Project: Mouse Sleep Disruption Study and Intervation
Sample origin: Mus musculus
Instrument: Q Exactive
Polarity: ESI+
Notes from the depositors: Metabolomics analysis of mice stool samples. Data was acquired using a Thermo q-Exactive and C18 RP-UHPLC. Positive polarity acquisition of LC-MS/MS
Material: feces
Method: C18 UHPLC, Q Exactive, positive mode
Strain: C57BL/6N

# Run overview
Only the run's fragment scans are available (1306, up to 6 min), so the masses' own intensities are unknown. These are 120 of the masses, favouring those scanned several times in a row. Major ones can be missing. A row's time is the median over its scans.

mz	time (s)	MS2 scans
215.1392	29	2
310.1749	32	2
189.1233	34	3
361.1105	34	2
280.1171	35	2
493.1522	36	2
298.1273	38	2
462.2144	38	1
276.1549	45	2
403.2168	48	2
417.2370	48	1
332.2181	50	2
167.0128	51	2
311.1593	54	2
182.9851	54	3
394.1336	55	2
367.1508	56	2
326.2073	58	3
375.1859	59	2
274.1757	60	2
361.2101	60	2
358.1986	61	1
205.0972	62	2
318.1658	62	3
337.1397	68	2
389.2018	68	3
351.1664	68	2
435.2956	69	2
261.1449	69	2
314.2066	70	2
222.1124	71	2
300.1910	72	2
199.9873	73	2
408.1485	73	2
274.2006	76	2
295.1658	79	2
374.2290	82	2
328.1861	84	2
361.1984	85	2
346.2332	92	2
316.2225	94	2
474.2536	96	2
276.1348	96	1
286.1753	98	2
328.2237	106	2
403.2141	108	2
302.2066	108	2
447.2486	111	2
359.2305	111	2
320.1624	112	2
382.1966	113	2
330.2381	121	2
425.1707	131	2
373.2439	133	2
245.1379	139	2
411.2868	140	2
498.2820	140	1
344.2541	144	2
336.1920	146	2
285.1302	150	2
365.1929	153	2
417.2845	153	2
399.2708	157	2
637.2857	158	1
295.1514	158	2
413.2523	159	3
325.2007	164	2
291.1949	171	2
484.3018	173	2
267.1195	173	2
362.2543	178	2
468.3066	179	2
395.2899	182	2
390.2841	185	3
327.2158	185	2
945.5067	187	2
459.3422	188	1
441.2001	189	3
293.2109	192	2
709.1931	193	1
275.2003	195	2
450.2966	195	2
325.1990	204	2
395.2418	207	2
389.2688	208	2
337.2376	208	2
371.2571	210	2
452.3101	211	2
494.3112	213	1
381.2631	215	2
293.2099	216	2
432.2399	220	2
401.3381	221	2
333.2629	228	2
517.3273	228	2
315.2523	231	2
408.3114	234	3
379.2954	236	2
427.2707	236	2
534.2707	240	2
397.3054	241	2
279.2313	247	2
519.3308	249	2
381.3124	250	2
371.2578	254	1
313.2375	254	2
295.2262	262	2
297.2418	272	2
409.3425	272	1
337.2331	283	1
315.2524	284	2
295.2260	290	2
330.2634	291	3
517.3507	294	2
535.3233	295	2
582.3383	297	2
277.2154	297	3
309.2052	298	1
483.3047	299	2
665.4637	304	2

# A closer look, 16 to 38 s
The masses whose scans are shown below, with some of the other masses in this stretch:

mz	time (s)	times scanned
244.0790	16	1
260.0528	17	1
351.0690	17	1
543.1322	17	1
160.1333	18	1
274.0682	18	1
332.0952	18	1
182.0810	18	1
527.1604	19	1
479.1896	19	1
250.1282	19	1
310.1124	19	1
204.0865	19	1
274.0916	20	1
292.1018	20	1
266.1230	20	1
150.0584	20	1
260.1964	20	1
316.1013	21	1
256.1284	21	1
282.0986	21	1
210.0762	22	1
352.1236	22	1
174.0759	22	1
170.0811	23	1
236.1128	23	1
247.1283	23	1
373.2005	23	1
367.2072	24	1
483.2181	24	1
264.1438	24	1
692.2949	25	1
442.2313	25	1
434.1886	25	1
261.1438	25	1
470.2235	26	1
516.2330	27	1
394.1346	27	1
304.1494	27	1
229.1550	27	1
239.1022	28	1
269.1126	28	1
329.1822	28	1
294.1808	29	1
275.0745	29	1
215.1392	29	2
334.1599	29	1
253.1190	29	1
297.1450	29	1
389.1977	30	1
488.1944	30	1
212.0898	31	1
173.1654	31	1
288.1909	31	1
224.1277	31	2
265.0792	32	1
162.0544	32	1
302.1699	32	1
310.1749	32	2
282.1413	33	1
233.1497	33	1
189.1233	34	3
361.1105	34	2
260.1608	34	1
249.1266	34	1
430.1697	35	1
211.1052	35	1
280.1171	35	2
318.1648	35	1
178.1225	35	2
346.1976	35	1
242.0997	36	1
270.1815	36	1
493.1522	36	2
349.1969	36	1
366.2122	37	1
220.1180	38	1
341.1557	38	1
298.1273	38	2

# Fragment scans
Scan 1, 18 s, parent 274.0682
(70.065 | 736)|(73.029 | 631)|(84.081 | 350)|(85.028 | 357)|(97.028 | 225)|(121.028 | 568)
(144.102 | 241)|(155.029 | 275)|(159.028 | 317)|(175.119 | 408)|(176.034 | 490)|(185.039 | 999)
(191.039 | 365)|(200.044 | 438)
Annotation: Candidate ion formulas, none certain: C12H11F3NO3+ 0.31. Low-mass fragments fit 85.028 C4H5O2+, 84.081 C5H10N+, 73.029 C3H5O2+, 70.065 C4H8N+. Often a marker: 84.081 (lysine or pipecolate immonium), 70.065 (proline immonium); isomers are possible.

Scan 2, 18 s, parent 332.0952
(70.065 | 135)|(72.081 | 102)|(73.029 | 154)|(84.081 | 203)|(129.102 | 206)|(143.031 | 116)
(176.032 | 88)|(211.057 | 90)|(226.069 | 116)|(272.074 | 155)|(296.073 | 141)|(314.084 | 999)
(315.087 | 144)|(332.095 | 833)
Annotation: Ion C11H19NNaO9+, likely [M+Na]+ of C11H19NO9; structure open. Confidence 0.96.
Peak formulas, by exact mass:
- 70.065 = C4H8N+
- 72.081 = C4H10N+
- 73.029 = C3H5O2+
- 84.081 = C5H10N+
- 143.031 = C4H8NaO4+ (C7H11NO5 lost)
- 211.057 = C8H12NaO5+ (C3H7NO4 lost)
- 226.069 = C8H13NNaO5+ (C3H6O4 lost)
- 272.074 = C9H15NNaO7+ (C2H4O2 lost)
- 314.084 = C11H17NNaO8+ (H2O lost)
- 332.095 = precursor
Ranked candidates for C11H19NO9 [M+Na]+:
- 28% N-acetylneuraminate, CC(=O)NC1C(O)CC(O)(C(=O)O)OC1C(O)C(O)CO
- 8% CC(=O)NC(O)(CC(=O)C(=O)O)CC(O)C(O)C(O)CO
- 7% CC(=O)N(O)C1C(O)CC(O)(C(=O)O)OC1CC(O)CO
- 7% CC(=O)NC1CC(O)(C(=O)O)OC(C(O)C(O)CO)C1O
- 50% other

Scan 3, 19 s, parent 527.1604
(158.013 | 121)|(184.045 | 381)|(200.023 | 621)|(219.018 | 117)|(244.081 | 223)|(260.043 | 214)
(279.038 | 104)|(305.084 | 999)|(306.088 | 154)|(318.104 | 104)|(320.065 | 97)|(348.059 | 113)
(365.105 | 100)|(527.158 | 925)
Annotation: Ion C18H32NaO16+, likely [M+Na]+ of C18H32O16; structure open. This scan alone may not settle the call. Confidence 0.93.
Peak formulas, by exact mass:
- 305.084 = C10H18NaO9+
- 365.105 = C12H22NaO11+ (C6H10O5 lost)
- 527.158 = precursor
Ranked candidates for C18H32O16 [M+Na]+:
- 6% OCC(O)C1OC(OCC2OC(O)C(OC3OC(CO)C(O)C(O)C3O)C(O)C2O)C(O)C1O
- 4% OCC1OC(OCC2OC(O)C(O)C(OC3OC(CO)C(O)C(O)C3O)C2O)C(O)C(O)C1O
- 3% OCC1OC(OCC2OC(O)C(OC3OC(CO)C(O)C(O)C3O)C(O)C2O)C(O)C(O)C1O
- 87% other

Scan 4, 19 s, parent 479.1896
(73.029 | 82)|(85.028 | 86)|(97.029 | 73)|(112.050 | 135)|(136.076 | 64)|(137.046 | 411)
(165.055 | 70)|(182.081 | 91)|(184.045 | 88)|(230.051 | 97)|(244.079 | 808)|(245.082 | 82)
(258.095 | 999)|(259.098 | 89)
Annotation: Low-mass fragments fit 136.076 C8H10NO+, 85.028 C4H5O2+, 73.029 C3H5O2+.

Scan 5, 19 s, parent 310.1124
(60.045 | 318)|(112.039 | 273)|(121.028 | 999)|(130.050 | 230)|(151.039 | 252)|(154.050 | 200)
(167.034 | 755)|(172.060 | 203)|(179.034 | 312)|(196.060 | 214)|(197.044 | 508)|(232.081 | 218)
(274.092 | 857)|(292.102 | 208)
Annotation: Appears at about the same time as scan 2, and the two masses fit one molecule, C11H19NO9, as [M+Na]+ there and [M+H]+ here. Putatively N-acetylneuraminate (C11H19NO9, [M+H]+): OCC(O)C(O)C1OC(O)(C(=O)O)CC(O)C1N=C(C)O Could also be Aceneuramic acid (CC(=O)NC(C(O)CC(=O)C(=O)O)C(O)C(O)C(O)CO). Compound class: Organooxygen compounds.
Peak formulas, by exact mass:
- 60.045 = C2H6NO+
- 112.039 = C5H6NO2+ (C6H14O7 lost)
- 121.028 = C7H5O2+
- 130.050 = C5H8NO3+ (C6H12O6 lost)
- 151.039 = C8H7O3+
- 154.050 = C7H8NO3+
- 167.034 = C8H7O4+
- 172.060 = C7H10NO4+ (C4H10O5 lost)
- 179.034 = C9H7O4+
- 196.060 = C9H10NO4+
- 197.044 = C9H9O5+
- 232.081 = C9H14NO6+ (C2H6O3 lost)
- 274.092 = C11H16NO7+ (2 H2O lost)
- 292.102 = C11H18NO8+ (H2O lost)

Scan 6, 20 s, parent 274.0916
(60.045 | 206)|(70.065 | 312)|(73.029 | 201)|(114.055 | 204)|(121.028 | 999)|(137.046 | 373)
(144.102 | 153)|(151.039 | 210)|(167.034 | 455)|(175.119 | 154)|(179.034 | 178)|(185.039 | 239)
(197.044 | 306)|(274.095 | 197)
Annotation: Elutes with scan 5, and the two masses fit one molecule, C11H19NO9, as [M+H]+ there and [M+H-2H2O]+ here. [M+H-2H2O]+ of C11H19NO9; best candidate, uncertain: N-acetylneuraminate, CC(=O)NC1C(O)CC(O)(C(=O)O)OC1C(O)C(O)CO. Confidence 0.66.
Peak formulas, by exact mass:
- 60.045 = C2H6NO+
- 70.065 = C4H8N+
- 73.029 = C3H5O2+
- 114.055 = C5H8NO2+ (C6H8O5 lost)
- 121.028 = C7H5O2+ (C4H11NO5 lost)
- 144.102 = C7H14NO2+ (C4H2O5 lost)
- 151.039 = C8H7O3+ (C3H9NO4 lost)
- 167.034 = C8H7O4+ (C3H9NO3 lost)
- 179.034 = C9H7O4+
- 197.044 = C9H9O5+ (C2H7NO2 lost)
- 274.095 = precursor
Ranked candidates:
- 66% N-acetylneuraminate, CC(=O)NC1C(O)CC(O)(C(=O)O)OC1C(O)C(O)CO as [M+H-2H2O]+
- 20% 5-N-Acetyl-2-deoxy-2,3-didehydro-neuraminic acid, CC(=O)NC1C(O)C=C(C(=O)O)OC1C(O)C(O)CO as [M+H-H2O]+
- 4% Aceneuramic acid, CC(=O)NC(C(O)CC(=O)C(=O)O)C(O)C(O)C(O)CO as [M+H-2H2O]+
- 10% other

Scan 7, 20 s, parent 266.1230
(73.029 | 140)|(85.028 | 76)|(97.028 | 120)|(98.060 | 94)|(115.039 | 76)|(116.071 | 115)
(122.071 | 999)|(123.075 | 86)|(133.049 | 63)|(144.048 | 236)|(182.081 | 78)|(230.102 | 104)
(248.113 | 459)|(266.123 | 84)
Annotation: Composition C10H20NO7+; not identified further.

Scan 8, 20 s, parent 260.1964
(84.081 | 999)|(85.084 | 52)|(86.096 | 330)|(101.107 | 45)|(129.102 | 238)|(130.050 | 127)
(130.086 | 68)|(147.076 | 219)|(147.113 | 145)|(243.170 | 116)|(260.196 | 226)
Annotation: Ion C12H26N3O3+, likely [M+H]+ of C12H25N3O3; structure open. Confidence 0.98. Likely class: Carboxylic acids and derivatives.
Peak formulas, by exact mass:
- 84.081 = C5H10N+ (C7H16N2O3 lost)
- 86.096 = C5H12N+ (C7H14N2O3 lost)
- 101.107 = C5H13N2+ (C7H13NO3 lost)
- 129.102 = C6H13N2O+ (C6H13NO2 lost)
- 130.050 = C5H8NO3+ (C7H18N2 lost)
- 130.086 = C6H12NO2+ (C6H14N2O lost)
- 147.076 = C5H11N2O3+ (C7H15N lost)
- 147.113 = C6H15N2O2+ (C6H11NO lost)
- 243.170 = C12H23N2O3+ (NH3 lost)
- 260.196 = precursor
Ranked candidates for C12H25N3O3 [M+H]+:
- 9% Lysyl-Isoleucine, CCC(C)C(NC(=O)C(N)CCCCN)C(=O)O
- 5% isoleucyl-lysine, CCC(C)C(N)C(=O)NC(CCCCN)C(=O)O
- 5% H-Lys-Leu-OH, CC(C)CC(NC(=O)C(N)CCCCN)C(=O)O
- 3% 6-amino-2-(2-aminohexanoylamino)hexanoic acid, CCCCC(N)C(=O)NC(CCCCN)C(=O)O
- 78% other

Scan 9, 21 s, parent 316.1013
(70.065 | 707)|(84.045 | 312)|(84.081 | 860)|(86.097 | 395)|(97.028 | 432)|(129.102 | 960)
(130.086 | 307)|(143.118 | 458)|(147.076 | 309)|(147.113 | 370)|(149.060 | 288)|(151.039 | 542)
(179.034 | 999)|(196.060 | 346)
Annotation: Best ion formula, uncertain: C11H19NNaO8+. Another ion of the same compound would help confirm this. Confidence 0.65.
Peak formulas, by exact mass:
- 70.065 = C4H8N+
- 84.045 = C4H6NO+
- 84.081 = C5H10N+
- 86.097 = C5H12N+
- 97.028 = C5H5O2+
- 130.086 = C6H12NO2+ (C5H7NaO6 lost)
- 149.060 = C9H9O2+
- 151.039 = C8H7O3+
- 179.034 = C9H7O4+
- 196.060 = C9H10NO4+

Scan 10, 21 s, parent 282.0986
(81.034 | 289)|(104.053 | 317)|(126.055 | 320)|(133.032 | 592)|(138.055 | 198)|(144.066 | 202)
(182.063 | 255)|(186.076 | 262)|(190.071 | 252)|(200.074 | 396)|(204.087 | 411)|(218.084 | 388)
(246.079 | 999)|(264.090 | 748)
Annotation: Best ion formula, uncertain: C13H16NO6+. This scan alone may not settle the call.

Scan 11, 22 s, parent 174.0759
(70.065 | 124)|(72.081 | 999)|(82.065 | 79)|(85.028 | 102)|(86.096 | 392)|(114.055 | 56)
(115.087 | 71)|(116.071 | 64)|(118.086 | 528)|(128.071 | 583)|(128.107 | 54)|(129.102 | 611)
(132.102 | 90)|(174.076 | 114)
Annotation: Ion C7H12NO4+, likely [M+H]+ of C7H11NO4; structure open. Confidence 0.80.
Peak formulas, by exact mass:
- 70.065 = C4H8N+ (C3H4O4 lost)
- 72.081 = C4H10N+ (C3H2O4 lost)
- 82.065 = C5H8N+ (C2H4O4 lost)
- 85.028 = C4H5O2+ (C3H7NO2 lost)
- 86.096 = C5H12N+ (C2O4 lost)
- 114.055 = C5H8NO2+ (C2H4O2 lost)
- 116.071 = C5H10NO2+ (C2H2O2 lost)
- 118.086 = C5H12NO2+ (C2O2 lost)
- 128.071 = C6H10NO2+ (CH2O2 lost)
- 174.076 = precursor

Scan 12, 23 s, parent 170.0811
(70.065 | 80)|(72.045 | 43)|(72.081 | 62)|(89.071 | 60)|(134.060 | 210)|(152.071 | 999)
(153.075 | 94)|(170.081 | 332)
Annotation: [M+H]+ of C8H11NO3; best candidate, uncertain: pyridoxine, Cc1ncc(CO)c(CO)c1O. Confidence 0.69.
Peak formulas, by exact mass:
- 70.065 = C4H8N+ (C4H4O3 lost)
- 72.045 = C3H6NO+ (C5H6O2 lost)
- 72.081 = C4H10N+ (C4H2O3 lost)
- 134.060 = C8H8NO+ (2 H2O lost)
- 152.071 = C8H10NO2+ (H2O lost)
- 170.081 = precursor
Ranked candidates for C8H11NO3 [M+H]+:
- 69% pyridoxine, Cc1ncc(CO)c(CO)c1O
- 31% other

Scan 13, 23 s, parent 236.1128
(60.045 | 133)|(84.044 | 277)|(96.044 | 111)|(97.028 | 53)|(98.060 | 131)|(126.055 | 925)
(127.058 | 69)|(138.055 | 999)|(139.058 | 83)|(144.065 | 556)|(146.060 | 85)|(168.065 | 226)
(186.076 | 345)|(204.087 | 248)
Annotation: [M+H]+ of C9H17NO6; probably Methyl 2-acetamido-2-deoxy-glucopyranoside, COC1OC(CO)C(O)C(O)C1NC(C)=O or a near isomer. Confidence 0.84. Likely class: Organooxygen compounds.
Peak formulas, by exact mass:
- 60.045 = C2H6NO+ (C7H12O5 lost)
- 84.044 = C4H6NO+ (C5H12O5 lost)
- 96.044 = C5H6NO+
- 97.028 = C5H5O2+
- 98.060 = C5H8NO+ (C4H10O5 lost)
- 126.055 = C6H8NO2+
- 138.055 = C7H8NO2+
- 144.065 = C6H10NO3+ (C3H8O3 lost)
- 146.060 = C9H8NO+
- 168.065 = C8H10NO3+
- 186.076 = C8H12NO4+
- 204.087 = C8H14NO5+ (CH4O lost)
Ranked candidates for C9H17NO6 [M+H]+:
- 30% Methyl 2-acetamido-2-deoxy-glucopyranoside, COC1OC(CO)C(O)C(O)C1NC(C)=O
- 4% COC1OC(CO)C(O)C(NC(C)=O)C1O
- 3% COC1OC(C(O)CO)C(O)C1NC(C)=O
- 63% other

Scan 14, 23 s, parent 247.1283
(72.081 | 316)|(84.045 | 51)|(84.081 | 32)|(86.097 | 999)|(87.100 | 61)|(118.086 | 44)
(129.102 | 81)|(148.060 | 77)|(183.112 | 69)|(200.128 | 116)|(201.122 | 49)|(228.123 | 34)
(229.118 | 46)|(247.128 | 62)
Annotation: Ion C10H19N2O5+, likely [M+H]+ of C10H18N2O5; structure open. Confidence 0.97. Likely class: Carboxylic acids and derivatives.
Peak formulas, by exact mass:
- 72.081 = C4H10N+ (C6H9NO5 lost)
- 84.045 = C4H6NO+ (C6H13NO4 lost)
- 86.097 = C5H12N+ (C5H7NO5 lost)
- 118.086 = C5H12NO2+ (C5H7NO3 lost)
- 129.102 = C6H13N2O+ (C4H6O4 lost)
- 148.060 = C5H10NO4+ (C5H9NO lost)
- 183.112 = C9H15N2O2+ (CH2O2 + H2O lost)
- 229.118 = C10H17N2O4+ (H2O lost)
- 247.128 = precursor
Ranked candidates for C10H18N2O5 [M+H]+:
- 13% Ile-Asp, CCC(C)C(N)C(=O)NC(CC(=O)O)C(=O)O
- 11% Leu-Asp, CC(C)CC(N)C(=O)NC(CC(=O)O)C(=O)O
- 7% Asp-Ile, CCC(C)C(NC(=O)C(N)CC(=O)O)C(=O)O
- 69% other

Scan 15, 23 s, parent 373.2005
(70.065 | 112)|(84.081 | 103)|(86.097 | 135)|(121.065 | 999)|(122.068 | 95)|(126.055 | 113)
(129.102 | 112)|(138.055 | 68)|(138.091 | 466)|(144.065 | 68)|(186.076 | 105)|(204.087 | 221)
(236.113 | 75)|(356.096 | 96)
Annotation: Low-mass fragments fit 144.065 C6H10NO3+, 138.055 C7H8NO2+, 86.097 C5H12N+, 84.081 C5H10N+, 70.065 C4H8N+.

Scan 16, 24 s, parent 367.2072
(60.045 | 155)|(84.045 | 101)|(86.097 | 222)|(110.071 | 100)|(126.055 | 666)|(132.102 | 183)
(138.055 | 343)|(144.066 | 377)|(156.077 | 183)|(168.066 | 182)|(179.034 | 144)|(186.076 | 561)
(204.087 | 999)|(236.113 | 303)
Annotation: Candidate ion formulas, none certain: C15H31N2O8+ 0.21. Low-mass fragments fit 144.066 C6H10NO3+, 86.097 C5H12N+, 84.045 C4H6NO+, 60.045 C2H6NO+. Often a marker: 86.097 (leucine or isoleucine immonium); isomers are possible.

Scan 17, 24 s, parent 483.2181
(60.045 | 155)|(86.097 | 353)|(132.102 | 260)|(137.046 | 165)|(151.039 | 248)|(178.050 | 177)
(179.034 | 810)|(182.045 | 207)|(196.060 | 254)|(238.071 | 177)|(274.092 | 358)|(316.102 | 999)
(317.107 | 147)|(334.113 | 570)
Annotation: Low-mass fragments fit 86.097 C5H12N+, 60.045 C2H6NO+. Often a marker: 86.097 (leucine or isoleucine immonium); isomers are possible.

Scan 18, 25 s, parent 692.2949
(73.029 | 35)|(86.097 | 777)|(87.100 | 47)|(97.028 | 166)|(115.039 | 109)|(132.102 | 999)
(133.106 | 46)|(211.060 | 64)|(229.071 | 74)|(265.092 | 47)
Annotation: Candidate ion formulas, none certain: C27H50NO19+ 0.12. Low-mass fragments fit 115.039 C5H7O3+, 86.097 C5H12N+. Often a marker: 86.097 (leucine or isoleucine immonium); isomers are possible.

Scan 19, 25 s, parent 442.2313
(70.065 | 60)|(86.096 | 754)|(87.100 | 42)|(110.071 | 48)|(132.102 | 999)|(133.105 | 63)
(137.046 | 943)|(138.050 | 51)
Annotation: Low-mass fragments fit 86.096 C5H12N+, 70.065 C4H8N+. Often a marker: 86.096 (leucine or isoleucine immonium); isomers are possible.

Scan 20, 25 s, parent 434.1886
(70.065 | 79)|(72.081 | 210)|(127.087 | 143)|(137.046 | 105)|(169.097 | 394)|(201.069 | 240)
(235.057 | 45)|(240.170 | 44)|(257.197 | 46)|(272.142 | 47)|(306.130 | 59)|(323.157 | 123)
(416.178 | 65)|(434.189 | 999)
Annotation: Ion C17H32N5O4S2+, likely [M+H]+ of C17H31N5O4S2; structure open. Confidence 0.87. Likely class: Carboxylic acids and derivatives.
Peak formulas, by exact mass:
- 70.065 = C4H8N+
- 72.081 = C4H10N+
- 127.087 = C6H11N2O+
- 169.097 = C8H13N2O2+
- 240.170 = C12H22N3O2+ (C5H10N2O2S2 lost)
- 257.197 = C12H25N4O2+ (C5H7NO2S2 lost)
- 272.142 = C12H22N3O2S+ (C5H10N2O2S lost)
- 306.130 = C12H24N3O2S2+ (C5H8N2O2 lost)
- 323.157 = C12H27N4O2S2+ (C5H5NO2 lost)
- 416.178 = C17H30N5O3S2+ (H2O lost)
- 434.189 = precursor

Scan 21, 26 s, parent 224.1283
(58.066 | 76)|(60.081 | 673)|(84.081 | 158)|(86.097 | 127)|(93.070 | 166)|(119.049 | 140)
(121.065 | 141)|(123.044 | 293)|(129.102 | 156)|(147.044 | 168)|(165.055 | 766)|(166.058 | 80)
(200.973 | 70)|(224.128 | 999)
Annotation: Composition C12H18NO3+; not identified further. Confidence 1.00.
Peak formulas, by exact mass:
- 58.066 = C3H8N+ (C9H10O3 lost)
- 60.081 = C3H10N+ (C9H8O3 lost)
- 84.081 = C5H10N+ (C7H8O3 lost)
- 86.097 = C5H12N+ (C7H6O3 lost)
- 93.070 = C7H9+ (C5H9NO3 lost)
- 119.049 = C8H7O+ (C4H11NO2 lost)
- 121.065 = C8H9O+ (C4H9NO2 lost)
- 123.044 = C7H7O2+ (C5H11NO lost)
- 147.044 = C9H7O2+
- 165.055 = C9H9O3+ (C3H9N lost)
- 224.128 = precursor

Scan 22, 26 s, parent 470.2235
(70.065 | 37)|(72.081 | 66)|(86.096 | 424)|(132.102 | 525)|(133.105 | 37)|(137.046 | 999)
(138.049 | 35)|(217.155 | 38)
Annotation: Best ion formula, uncertain: C20H32N5O8+. Another ion of the same compound would help confirm this. Confidence 0.66.
Peak formulas, by exact mass:
- 72.081 = C4H10N+
- 86.096 = C5H12N+
- 132.102 = C6H14NO2+
- 137.046 = C5H5N4O+

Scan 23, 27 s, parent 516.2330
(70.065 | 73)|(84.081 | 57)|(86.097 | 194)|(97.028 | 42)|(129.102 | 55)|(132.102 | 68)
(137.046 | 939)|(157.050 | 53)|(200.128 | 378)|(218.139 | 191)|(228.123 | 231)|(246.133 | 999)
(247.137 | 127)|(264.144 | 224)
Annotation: Low-mass fragments fit 86.097 C5H12N+, 84.081 C5H10N+, 70.065 C4H8N+. Often a marker: 86.097 (leucine or isoleucine immonium); isomers are possible.

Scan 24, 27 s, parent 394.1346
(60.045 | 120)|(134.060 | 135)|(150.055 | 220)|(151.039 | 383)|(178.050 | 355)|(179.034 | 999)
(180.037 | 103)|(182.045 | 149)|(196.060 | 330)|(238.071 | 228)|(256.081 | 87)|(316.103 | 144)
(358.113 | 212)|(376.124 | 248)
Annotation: Tentatively CC(=O)NC1C(O)CC(O)(C(=O)O)OC1C(OC(C)=O)C(O)COC(C)=O or a related isomer (C15H23NO11, [M+H]+). Confidence 0.51.
Peak formulas, by exact mass:
- 60.045 = C2H6NO+
- 134.060 = C8H8NO+
- 150.055 = C8H8NO2+
- 151.039 = C8H7O3+
- 178.050 = C9H8NO3+
- 179.034 = C9H7O4+
- 182.045 = C8H8NO4+
- 196.060 = C9H10NO4+ (C6H14O7 lost)
- 256.081 = C11H14NO6+ (C4H10O5 lost)
- 316.103 = C13H18NO8+ (C2H6O3 lost)
- 358.113 = C15H20NO9+ (2 H2O lost)
- 376.124 = C15H22NO10+ (H2O lost)
Ranked candidates for C15H23NO11 [M+H]+:
- 37% CC(=O)NC1C(O)CC(O)(C(=O)O)OC1C(OC(C)=O)C(O)COC(C)=O
- 14% CC(=O)NC1C(O)CC(O)(C(=O)O)OC1C(O)C(COC(C)=O)OC(C)=O
- 6% CC(=O)NC(C(O)CC(=O)C(=O)O)C(O)C(OC(C)=O)C(O)COC(C)=O
- 4% CC(=O)NC(C(O)CC(=O)C(=O)O)C(O)C(O)C(COC(C)=O)OC(C)=O
- 39% other

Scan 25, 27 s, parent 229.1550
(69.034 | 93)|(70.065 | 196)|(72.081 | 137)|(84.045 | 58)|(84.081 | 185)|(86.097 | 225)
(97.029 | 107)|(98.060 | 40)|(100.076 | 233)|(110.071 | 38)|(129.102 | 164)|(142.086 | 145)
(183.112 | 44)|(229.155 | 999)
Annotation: Ion C11H21N2O3+, likely [M+H]+ of C11H20N2O3; structure open. Confidence 0.85. Likely class: Carboxylic acids and derivatives. This scan alone may not settle the call.
Peak formulas, by exact mass:
- 69.034 = C4H5O+ (C7H16N2O2 lost)
- 70.065 = C4H8N+ (C7H13NO3 lost)
- 72.081 = C4H10N+ (C7H11NO3 lost)
- 84.045 = C4H6NO+ (C7H15NO2 lost)
- 84.081 = C5H10N+ (C6H11NO3 lost)
- 86.097 = C5H12N+ (C6H9NO3 lost)
- 97.029 = C5H5O2+ (C6H16N2O lost)
- 98.060 = C5H8NO+ (C6H13NO2 lost)
- 100.076 = C5H10NO+ (C6H11NO2 lost)
- 129.102 = C6H13N2O+ (C5H8O2 lost)
- 142.086 = C7H12NO2+ (C4H9NO lost)
- 183.112 = C9H15N2O2+ (C2H6O lost)
- 229.155 = precursor

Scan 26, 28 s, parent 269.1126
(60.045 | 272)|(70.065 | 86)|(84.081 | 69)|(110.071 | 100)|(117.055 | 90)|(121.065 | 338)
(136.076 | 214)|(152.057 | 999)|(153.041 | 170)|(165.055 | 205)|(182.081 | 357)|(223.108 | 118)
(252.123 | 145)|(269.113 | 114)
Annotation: Tentatively Ser-Tyr, NC(CO)C(=O)NC(Cc1ccc(O)cc1)C(=O)O or a related isomer (C12H16N2O5, [M+H]+). Confidence 0.66. Likely class: Carboxylic acids and derivatives.
Peak formulas, by exact mass:
- 60.045 = C2H6NO+
- 70.065 = C4H8N+ (C8H9NO5 lost)
- 84.081 = C5H10N+ (C7H7NO5 lost)
- 117.055 = C5H9O3+ (C7H8N2O2 lost)
- 121.065 = C8H9O+ (C4H8N2O4 lost)
- 136.076 = C8H10NO+ (C4H7NO4 lost)
- 153.041 = C7H7NO3+•
- 165.055 = C9H9O3+ (C3H8N2O2 lost)
- 182.081 = C9H12NO3+ (C3H5NO2 lost)
- 223.108 = C11H15N2O3+ (CH2O2 lost)
- 269.113 = precursor

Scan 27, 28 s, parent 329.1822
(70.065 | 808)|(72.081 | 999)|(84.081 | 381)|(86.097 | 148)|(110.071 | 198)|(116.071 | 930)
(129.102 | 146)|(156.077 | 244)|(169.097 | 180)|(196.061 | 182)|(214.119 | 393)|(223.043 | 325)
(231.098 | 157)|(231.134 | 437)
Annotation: Tentatively Val-Asn-Pro, CC(C)C(N)C(=O)NC(CC(N)=O)C(=O)N1CCCC1C(=O)O or a related isomer (C14H24N4O5, [M+H]+). Confidence 0.63.
Peak formulas, by exact mass:
- 70.065 = C4H8N+
- 72.081 = C4H10N+
- 84.081 = C5H10N+
- 86.097 = C5H12N+
- 110.071 = C5H8N3+
- 116.071 = C5H10NO2+
- 129.102 = C6H13N2O+
- 156.077 = C6H10N3O2+ (C8H15NO3 lost)
- 169.097 = C8H13N2O2+ (C6H12N2O3 lost)
- 196.061 = C9H10NO4+ (C5H15N3O lost)
- 214.119 = C9H16N3O3+ (C5H9NO2 lost)
- 231.098 = C9H15N2O5+ (C5H10N2 lost)
- 231.134 = C10H19N2O4+ (C4H6N2O lost)

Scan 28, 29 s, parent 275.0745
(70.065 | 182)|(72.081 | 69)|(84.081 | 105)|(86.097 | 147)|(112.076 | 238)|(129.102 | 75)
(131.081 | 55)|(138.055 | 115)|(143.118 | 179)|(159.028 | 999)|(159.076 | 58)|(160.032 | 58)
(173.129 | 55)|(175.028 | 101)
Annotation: Likely Deoxyinosine, O=c1[nH]cnc2c1ncn2C1CC(O)C(CO)O1 (C10H12N4O4, [M+Na]+). Confidence 0.72. Likely class: Purine nucleosides.
Peak formulas, by exact mass:
- 70.065 = C4H8N+
- 72.081 = C4H10N+
- 84.081 = C5H10N+ (C5H2N3NaO4 lost)
- 112.076 = C6H10NO+ (C4H2N3NaO3 lost)
- 138.055 = C7H8NO2+ (C3H4N3NaO2 lost)
- 159.028 = C5H4N4NaO+ (C5H8O3 lost)
- 159.076 = C6H11N2O3+ (C4HN2NaO lost)
Ranked candidates for C10H12N4O4 [M+Na]+:
- 72% Deoxyinosine, O=c1[nH]cnc2c1ncn2C1CC(O)C(CO)O1
- 28% other

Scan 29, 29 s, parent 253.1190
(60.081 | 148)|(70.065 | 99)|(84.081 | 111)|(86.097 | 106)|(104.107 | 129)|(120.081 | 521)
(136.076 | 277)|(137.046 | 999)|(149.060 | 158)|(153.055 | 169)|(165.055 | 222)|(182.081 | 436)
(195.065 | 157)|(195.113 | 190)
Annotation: Ion C12H17N2O4+, likely [M+H]+ of C12H16N2O4; structure open. Confidence 0.96.
Peak formulas, by exact mass:
- 60.081 = C3H10N+ (C9H7NO4 lost)
- 70.065 = C4H8N+ (C8H9NO4 lost)
- 84.081 = C5H10N+ (C7H7NO4 lost)
- 86.097 = C5H12N+ (C7H5NO4 lost)
- 120.081 = C8H10N+ (C4H7NO4 lost)
- 136.076 = C8H10NO+ (C4H7NO3 lost)
- 149.060 = C9H9O2+ (C3H8N2O2 lost)
- 153.055 = C8H9O3+ (C4H8N2O lost)
- 165.055 = C9H9O3+ (C3H8N2O lost)
- 182.081 = C9H12NO3+ (C3H5NO lost)
- 195.065 = C10H11O4+ (C2H6N2 lost)
- 195.113 = C10H15N2O2+ (C2H2O2 lost)
Ranked candidates for C12H16N2O4 [M+H]+:
- 47% CC(N)C(=O)NC(Cc1ccc(O)cc1)C(=O)O
- 14% CNCC(=O)NC(Cc1ccc(O)cc1)C(=O)O
- 39% other

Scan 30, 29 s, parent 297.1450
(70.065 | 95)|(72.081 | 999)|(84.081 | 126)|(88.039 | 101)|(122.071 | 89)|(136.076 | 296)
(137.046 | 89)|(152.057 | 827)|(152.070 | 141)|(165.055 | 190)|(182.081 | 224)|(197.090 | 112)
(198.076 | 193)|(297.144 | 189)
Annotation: Ion C14H21N2O5+, likely [M+H]+ of C14H20N2O5; structure open. Confidence 0.76. Likely class: Carboxylic acids and derivatives.
Peak formulas, by exact mass:
- 70.065 = C4H8N+
- 72.081 = C4H10N+
- 84.081 = C5H10N+
- 88.039 = C3H6NO2+
- 136.076 = C8H10NO+ (C6H11NO4 lost)
- 152.057 = C7H8N2O2+•
- 152.070 = C8H10NO2+ (C6H11NO3 lost)
- 165.055 = C9H9O3+ (C5H12N2O2 lost)
- 182.081 = C9H12NO3+ (C5H9NO2 lost)
- 198.076 = C9H12NO4+ (C5H9NO lost)
- 297.144 = precursor
Ranked candidates for C14H20N2O5 [M+H]+:
- 39% CC(C)C(N)C(=O)NC(Cc1ccc(O)c(O)c1)C(=O)O
- 9% CCCC(N)C(=O)NC(Cc1ccc(O)c(O)c1)C(=O)O
- 52% other

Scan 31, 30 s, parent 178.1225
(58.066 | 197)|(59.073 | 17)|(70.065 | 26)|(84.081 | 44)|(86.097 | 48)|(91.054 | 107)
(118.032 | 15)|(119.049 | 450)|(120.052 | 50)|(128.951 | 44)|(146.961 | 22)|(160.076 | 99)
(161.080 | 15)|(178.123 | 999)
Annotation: Composition C11H16NO+; not identified further. Confidence 0.99. Likely class: Benzene and substituted derivatives.
Peak formulas, by exact mass:
- 58.066 = C3H8N+ (C8H8O lost)
- 70.065 = C4H8N+ (C7H8O lost)
- 84.081 = C5H10N+ (C6H6O lost)
- 86.097 = C5H12N+ (C6H4O lost)
- 91.054 = C7H7+ (C4H9NO lost)
- 119.049 = C8H7O+ (C3H9N lost)
- 178.123 = precursor
Ranked candidates for C11H16NO [M]+:
- 28% (2-formylphenyl)methyl-trimethylazanium, C[N+](C)(C)Cc1ccccc1C=O
- 22% (3-formylphenyl)methyl-trimethylazanium, C[N+](C)(C)Cc1cccc(C=O)c1
- 10% trimethyl(phenacyl)azanium, C[N+](C)(C)CC(=O)c1ccccc1
- 40% other

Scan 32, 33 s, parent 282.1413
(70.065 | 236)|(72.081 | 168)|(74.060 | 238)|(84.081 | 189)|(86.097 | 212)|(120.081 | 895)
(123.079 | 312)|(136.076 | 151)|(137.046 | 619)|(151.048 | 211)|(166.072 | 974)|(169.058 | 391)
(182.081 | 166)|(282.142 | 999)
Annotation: Ion C11H21N3NaO4+, likely [M+Na]+ of C11H21N3O4; structure open. Confidence 0.84.
Peak formulas, by exact mass:
- 70.065 = C4H8N+
- 72.081 = C4H10N+
- 74.060 = C3H8NO+
- 84.081 = C5H10N+ (C6H11N2NaO4 lost)
- 86.097 = C5H12N+ (C6H9N2NaO4 lost)
- 120.081 = C8H10N+
- 123.079 = C6H9N3+•
- 136.076 = C8H10NO+
- 151.048 = C5H8N2NaO2+ (C6H13NO2 lost)
- 169.058 = C5H10N2NaO3+ (C6H11NO lost)
- 182.081 = C9H12NO3+
- 282.142 = precursor

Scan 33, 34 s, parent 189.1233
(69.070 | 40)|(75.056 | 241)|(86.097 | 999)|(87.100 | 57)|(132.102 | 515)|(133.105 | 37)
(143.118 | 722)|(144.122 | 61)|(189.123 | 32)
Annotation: Ion C8H17N2O3+, likely [M+H]+ of C8H16N2O3; structure open. Confidence 0.96. Likely class: Carboxylic acids and derivatives.
Peak formulas, by exact mass:
- 75.056 = C2H7N2O+ (C6H10O2 lost)
- 86.097 = C5H12N+ (C3H5NO3 lost)
- 132.102 = C6H14NO2+ (C2H3NO lost)
- 143.118 = C7H15N2O+ (CH2O2 lost)
- 189.123 = precursor
Ranked candidates for C8H16N2O3 [M+H]+:
- 15% Gly-Ile, CCC(C)C(NC(=O)CN)C(=O)O
- 12% Gly-Leu, CC(C)CC(NC(=O)CN)C(=O)O
- 73% other

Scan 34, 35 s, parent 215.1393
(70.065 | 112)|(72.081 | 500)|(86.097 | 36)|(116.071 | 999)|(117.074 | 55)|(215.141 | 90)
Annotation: [M+H]+ of Valylproline (C10H18N2O3); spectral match. C(N)(C(=O)N1CCCC1C(=O)O)C(C)C. Class: Organic acids and derivatives > Carboxylic acids and derivatives.
Peak formulas, by exact mass:
- 70.065 = C4H8N+ pyrrolinium (proline/pyrrolidine immonium)
- 72.081 = C4H10N+ valine immonium
- 86.097 = C5H12N+ (C5H7NO3 lost)
- 116.071 = C5H10NO2+ (C5H9NO lost)
- 215.141 = precursor

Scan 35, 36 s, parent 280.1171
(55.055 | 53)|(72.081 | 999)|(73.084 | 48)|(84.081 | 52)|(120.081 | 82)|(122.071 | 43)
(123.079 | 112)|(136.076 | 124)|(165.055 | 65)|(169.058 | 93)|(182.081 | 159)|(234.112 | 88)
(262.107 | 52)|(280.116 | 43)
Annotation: Composition C14H18NO5+; not identified further. Confidence 0.99. Likely class: Carboxylic acids and derivatives. Possibly formed in the source.
Peak formulas, by exact mass:
- 55.055 = C4H7+
- 72.081 = C4H10N+
- 84.081 = C5H10N+ (C9H8O5 lost)
- 120.081 = C8H10N+ (C6H8O5 lost)
- 136.076 = C8H10NO+ (C6H8O4 lost)
- 165.055 = C9H9O3+ (C5H9NO2 lost)
- 182.081 = C9H12NO3+ (C5H6O2 lost)
- 234.112 = C13H16NO3+ (CH2O2 lost)
- 262.107 = C14H16NO4+ (H2O lost)
- 280.116 = precursor

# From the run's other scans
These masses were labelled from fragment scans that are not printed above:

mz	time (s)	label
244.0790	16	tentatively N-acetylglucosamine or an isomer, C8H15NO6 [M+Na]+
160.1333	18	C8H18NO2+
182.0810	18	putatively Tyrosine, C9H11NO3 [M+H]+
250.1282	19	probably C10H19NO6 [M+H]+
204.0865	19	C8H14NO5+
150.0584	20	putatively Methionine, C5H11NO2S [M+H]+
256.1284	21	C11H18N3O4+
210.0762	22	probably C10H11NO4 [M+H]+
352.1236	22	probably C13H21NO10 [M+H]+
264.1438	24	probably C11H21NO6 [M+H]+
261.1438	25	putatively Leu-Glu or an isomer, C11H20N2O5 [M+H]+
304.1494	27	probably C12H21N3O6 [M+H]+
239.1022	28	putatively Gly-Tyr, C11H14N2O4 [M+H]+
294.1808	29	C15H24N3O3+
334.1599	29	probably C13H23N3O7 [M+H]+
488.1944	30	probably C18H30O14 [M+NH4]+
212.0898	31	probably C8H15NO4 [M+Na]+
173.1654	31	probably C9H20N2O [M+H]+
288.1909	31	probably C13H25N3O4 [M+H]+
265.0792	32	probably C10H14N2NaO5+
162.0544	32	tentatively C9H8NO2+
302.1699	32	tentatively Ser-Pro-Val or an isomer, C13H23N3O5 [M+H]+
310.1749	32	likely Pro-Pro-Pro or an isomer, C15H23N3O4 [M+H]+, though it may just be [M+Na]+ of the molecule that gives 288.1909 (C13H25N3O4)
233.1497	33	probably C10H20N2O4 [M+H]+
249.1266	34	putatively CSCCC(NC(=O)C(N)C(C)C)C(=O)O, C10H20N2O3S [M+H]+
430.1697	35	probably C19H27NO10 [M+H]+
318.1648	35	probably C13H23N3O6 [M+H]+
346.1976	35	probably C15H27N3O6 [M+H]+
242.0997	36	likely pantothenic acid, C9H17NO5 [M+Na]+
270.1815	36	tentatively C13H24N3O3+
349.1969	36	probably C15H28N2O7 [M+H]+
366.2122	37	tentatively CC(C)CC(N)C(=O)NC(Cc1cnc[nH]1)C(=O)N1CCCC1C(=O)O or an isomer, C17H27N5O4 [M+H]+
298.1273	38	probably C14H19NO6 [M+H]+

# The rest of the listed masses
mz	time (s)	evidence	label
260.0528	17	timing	probably [M+K]+ of the molecule that gives 244.0790 (tentatively N-acetylglucosamine or an isomer)
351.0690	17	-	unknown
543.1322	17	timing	probably [M+K]+ of the molecule that gives 527.1604 (C18H32O16)
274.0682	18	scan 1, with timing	probably [M+K]+ of the molecule that gives 236.1128 (likely Methyl 2-acetamido-2-deoxy-glucopyranoside or an isomer)
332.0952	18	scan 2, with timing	probably [M+Na]+ of the molecule that gives 310.1124 (putatively N-acetylneuraminate or an isomer)
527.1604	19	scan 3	probably C18H32O16 [M+Na]+
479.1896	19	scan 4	unknown
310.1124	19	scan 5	putatively N-acetylneuraminate or an isomer, C11H19NO9 [M+H]+
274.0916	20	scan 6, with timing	probably [M+H-2H2O]+ of the molecule that gives 310.1124 (putatively N-acetylneuraminate or an isomer)
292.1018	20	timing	probably [M+H-H2O]+ of the molecule that gives 310.1124 (putatively N-acetylneuraminate or an isomer)
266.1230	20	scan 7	probably C10H20NO7+
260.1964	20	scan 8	probably C12H25N3O3 [M+H]+
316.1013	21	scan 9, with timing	tentatively C11H19NNaO8+, though it may just be [M+H-2H2O]+ of the molecule that gives 352.1236 (C13H21NO10)
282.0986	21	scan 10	tentatively C13H16NO6+
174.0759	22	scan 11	probably C7H11NO4 [M+H]+
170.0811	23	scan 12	tentatively pyridoxine, C8H11NO3 [M+H]+
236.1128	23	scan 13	likely Methyl 2-acetamido-2-deoxy-glucopyranoside or an isomer, C9H17NO6 [M+H]+
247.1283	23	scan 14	probably C10H18N2O5 [M+H]+
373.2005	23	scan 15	unknown
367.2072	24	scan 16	unknown
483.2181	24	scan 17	unknown
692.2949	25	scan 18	unknown
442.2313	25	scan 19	unknown
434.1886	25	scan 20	probably C17H31N5O4S2 [M+H]+
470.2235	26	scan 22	tentatively C20H32N5O8+
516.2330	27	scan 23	unknown
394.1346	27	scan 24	tentatively CC(=O)NC1C(O)CC(O)(C(=O)O)OC1C(OC(C)=O)C(O)COC(C)=O or an isomer, C15H23NO11 [M+H]+
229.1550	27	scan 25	probably C11H20N2O3 [M+H]+
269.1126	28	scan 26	tentatively Ser-Tyr or an isomer, C12H16N2O5 [M+H]+
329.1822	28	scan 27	tentatively Val-Asn-Pro or an isomer, C14H24N4O5 [M+H]+
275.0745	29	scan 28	likely Deoxyinosine, C10H12N4O4 [M+Na]+
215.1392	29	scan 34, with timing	putatively Valylproline, C10H18N2O3 [M+H]+, though it may just be [M+H-H2O]+ of the molecule that gives 233.1497 (C10H20N2O4)
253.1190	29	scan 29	probably C12H16N2O4 [M+H]+
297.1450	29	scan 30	probably C14H20N2O5 [M+H]+
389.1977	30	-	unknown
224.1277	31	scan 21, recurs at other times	C12H18NO3+ (perhaps background, or a peak's tail)
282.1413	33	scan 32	probably C11H21N3O4 [M+Na]+
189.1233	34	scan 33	probably C8H16N2O3 [M+H]+
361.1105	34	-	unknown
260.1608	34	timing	probably [M+H]+ of the molecule that gives 282.1413 (C11H21N3O4)
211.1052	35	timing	probably [M+Na]+ of the molecule that gives 189.1233 (C8H16N2O3)
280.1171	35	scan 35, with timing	probably [M+H-H2O]+ of the molecule that gives 298.1273 (C14H19NO6)
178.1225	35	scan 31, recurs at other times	C11H16NO+ (perhaps background, or a peak's tail)
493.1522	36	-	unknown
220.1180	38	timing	probably [M+H]+ of the molecule that gives 242.0997 (likely pantothenic acid)
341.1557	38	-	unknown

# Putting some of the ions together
- At 16 s, 2 masses probably come from one molecule, tentatively N-acetylglucosamine or an isomer (C8H15NO6): 244.0790 [M+Na]+ and 260.0528 [M+K]+.
- At 19 s, 2 masses probably come from one molecule, C18H32O16: 527.1604 [M+Na]+ and 543.1322 [M+K]+.
- At 19 s, 4 masses probably come from one molecule, putatively N-acetylneuraminate or an isomer (C11H19NO9): 310.1124 [M+H]+, 332.0952 [M+Na]+, 292.1018 [M+H-H2O]+ and 274.0916 [M+H-2H2O]+.
- At 23 s, 2 masses probably come from one molecule, likely Methyl 2-acetamido-2-deoxy-glucopyranoside or an isomer (C9H17NO6): 236.1128 [M+H]+ and 274.0682 [M+K]+.
- At 33 s, 2 masses probably come from one molecule, C11H21N3O4: 282.1413 [M+Na]+ and 260.1608 [M+H]+.
- At 34 s, 2 masses probably come from one molecule, C8H16N2O3: 189.1233 [M+H]+ and 211.1052 [M+Na]+.
- At 36 s, 2 masses probably come from one molecule, likely pantothenic acid (C9H17NO5): 242.0997 [M+Na]+ and 220.1180 [M+H]+.
- At 38 s, 2 masses probably come from one molecule, C14H19NO6: 298.1273 [M+H]+ and 280.1171 [M+H-H2O]+.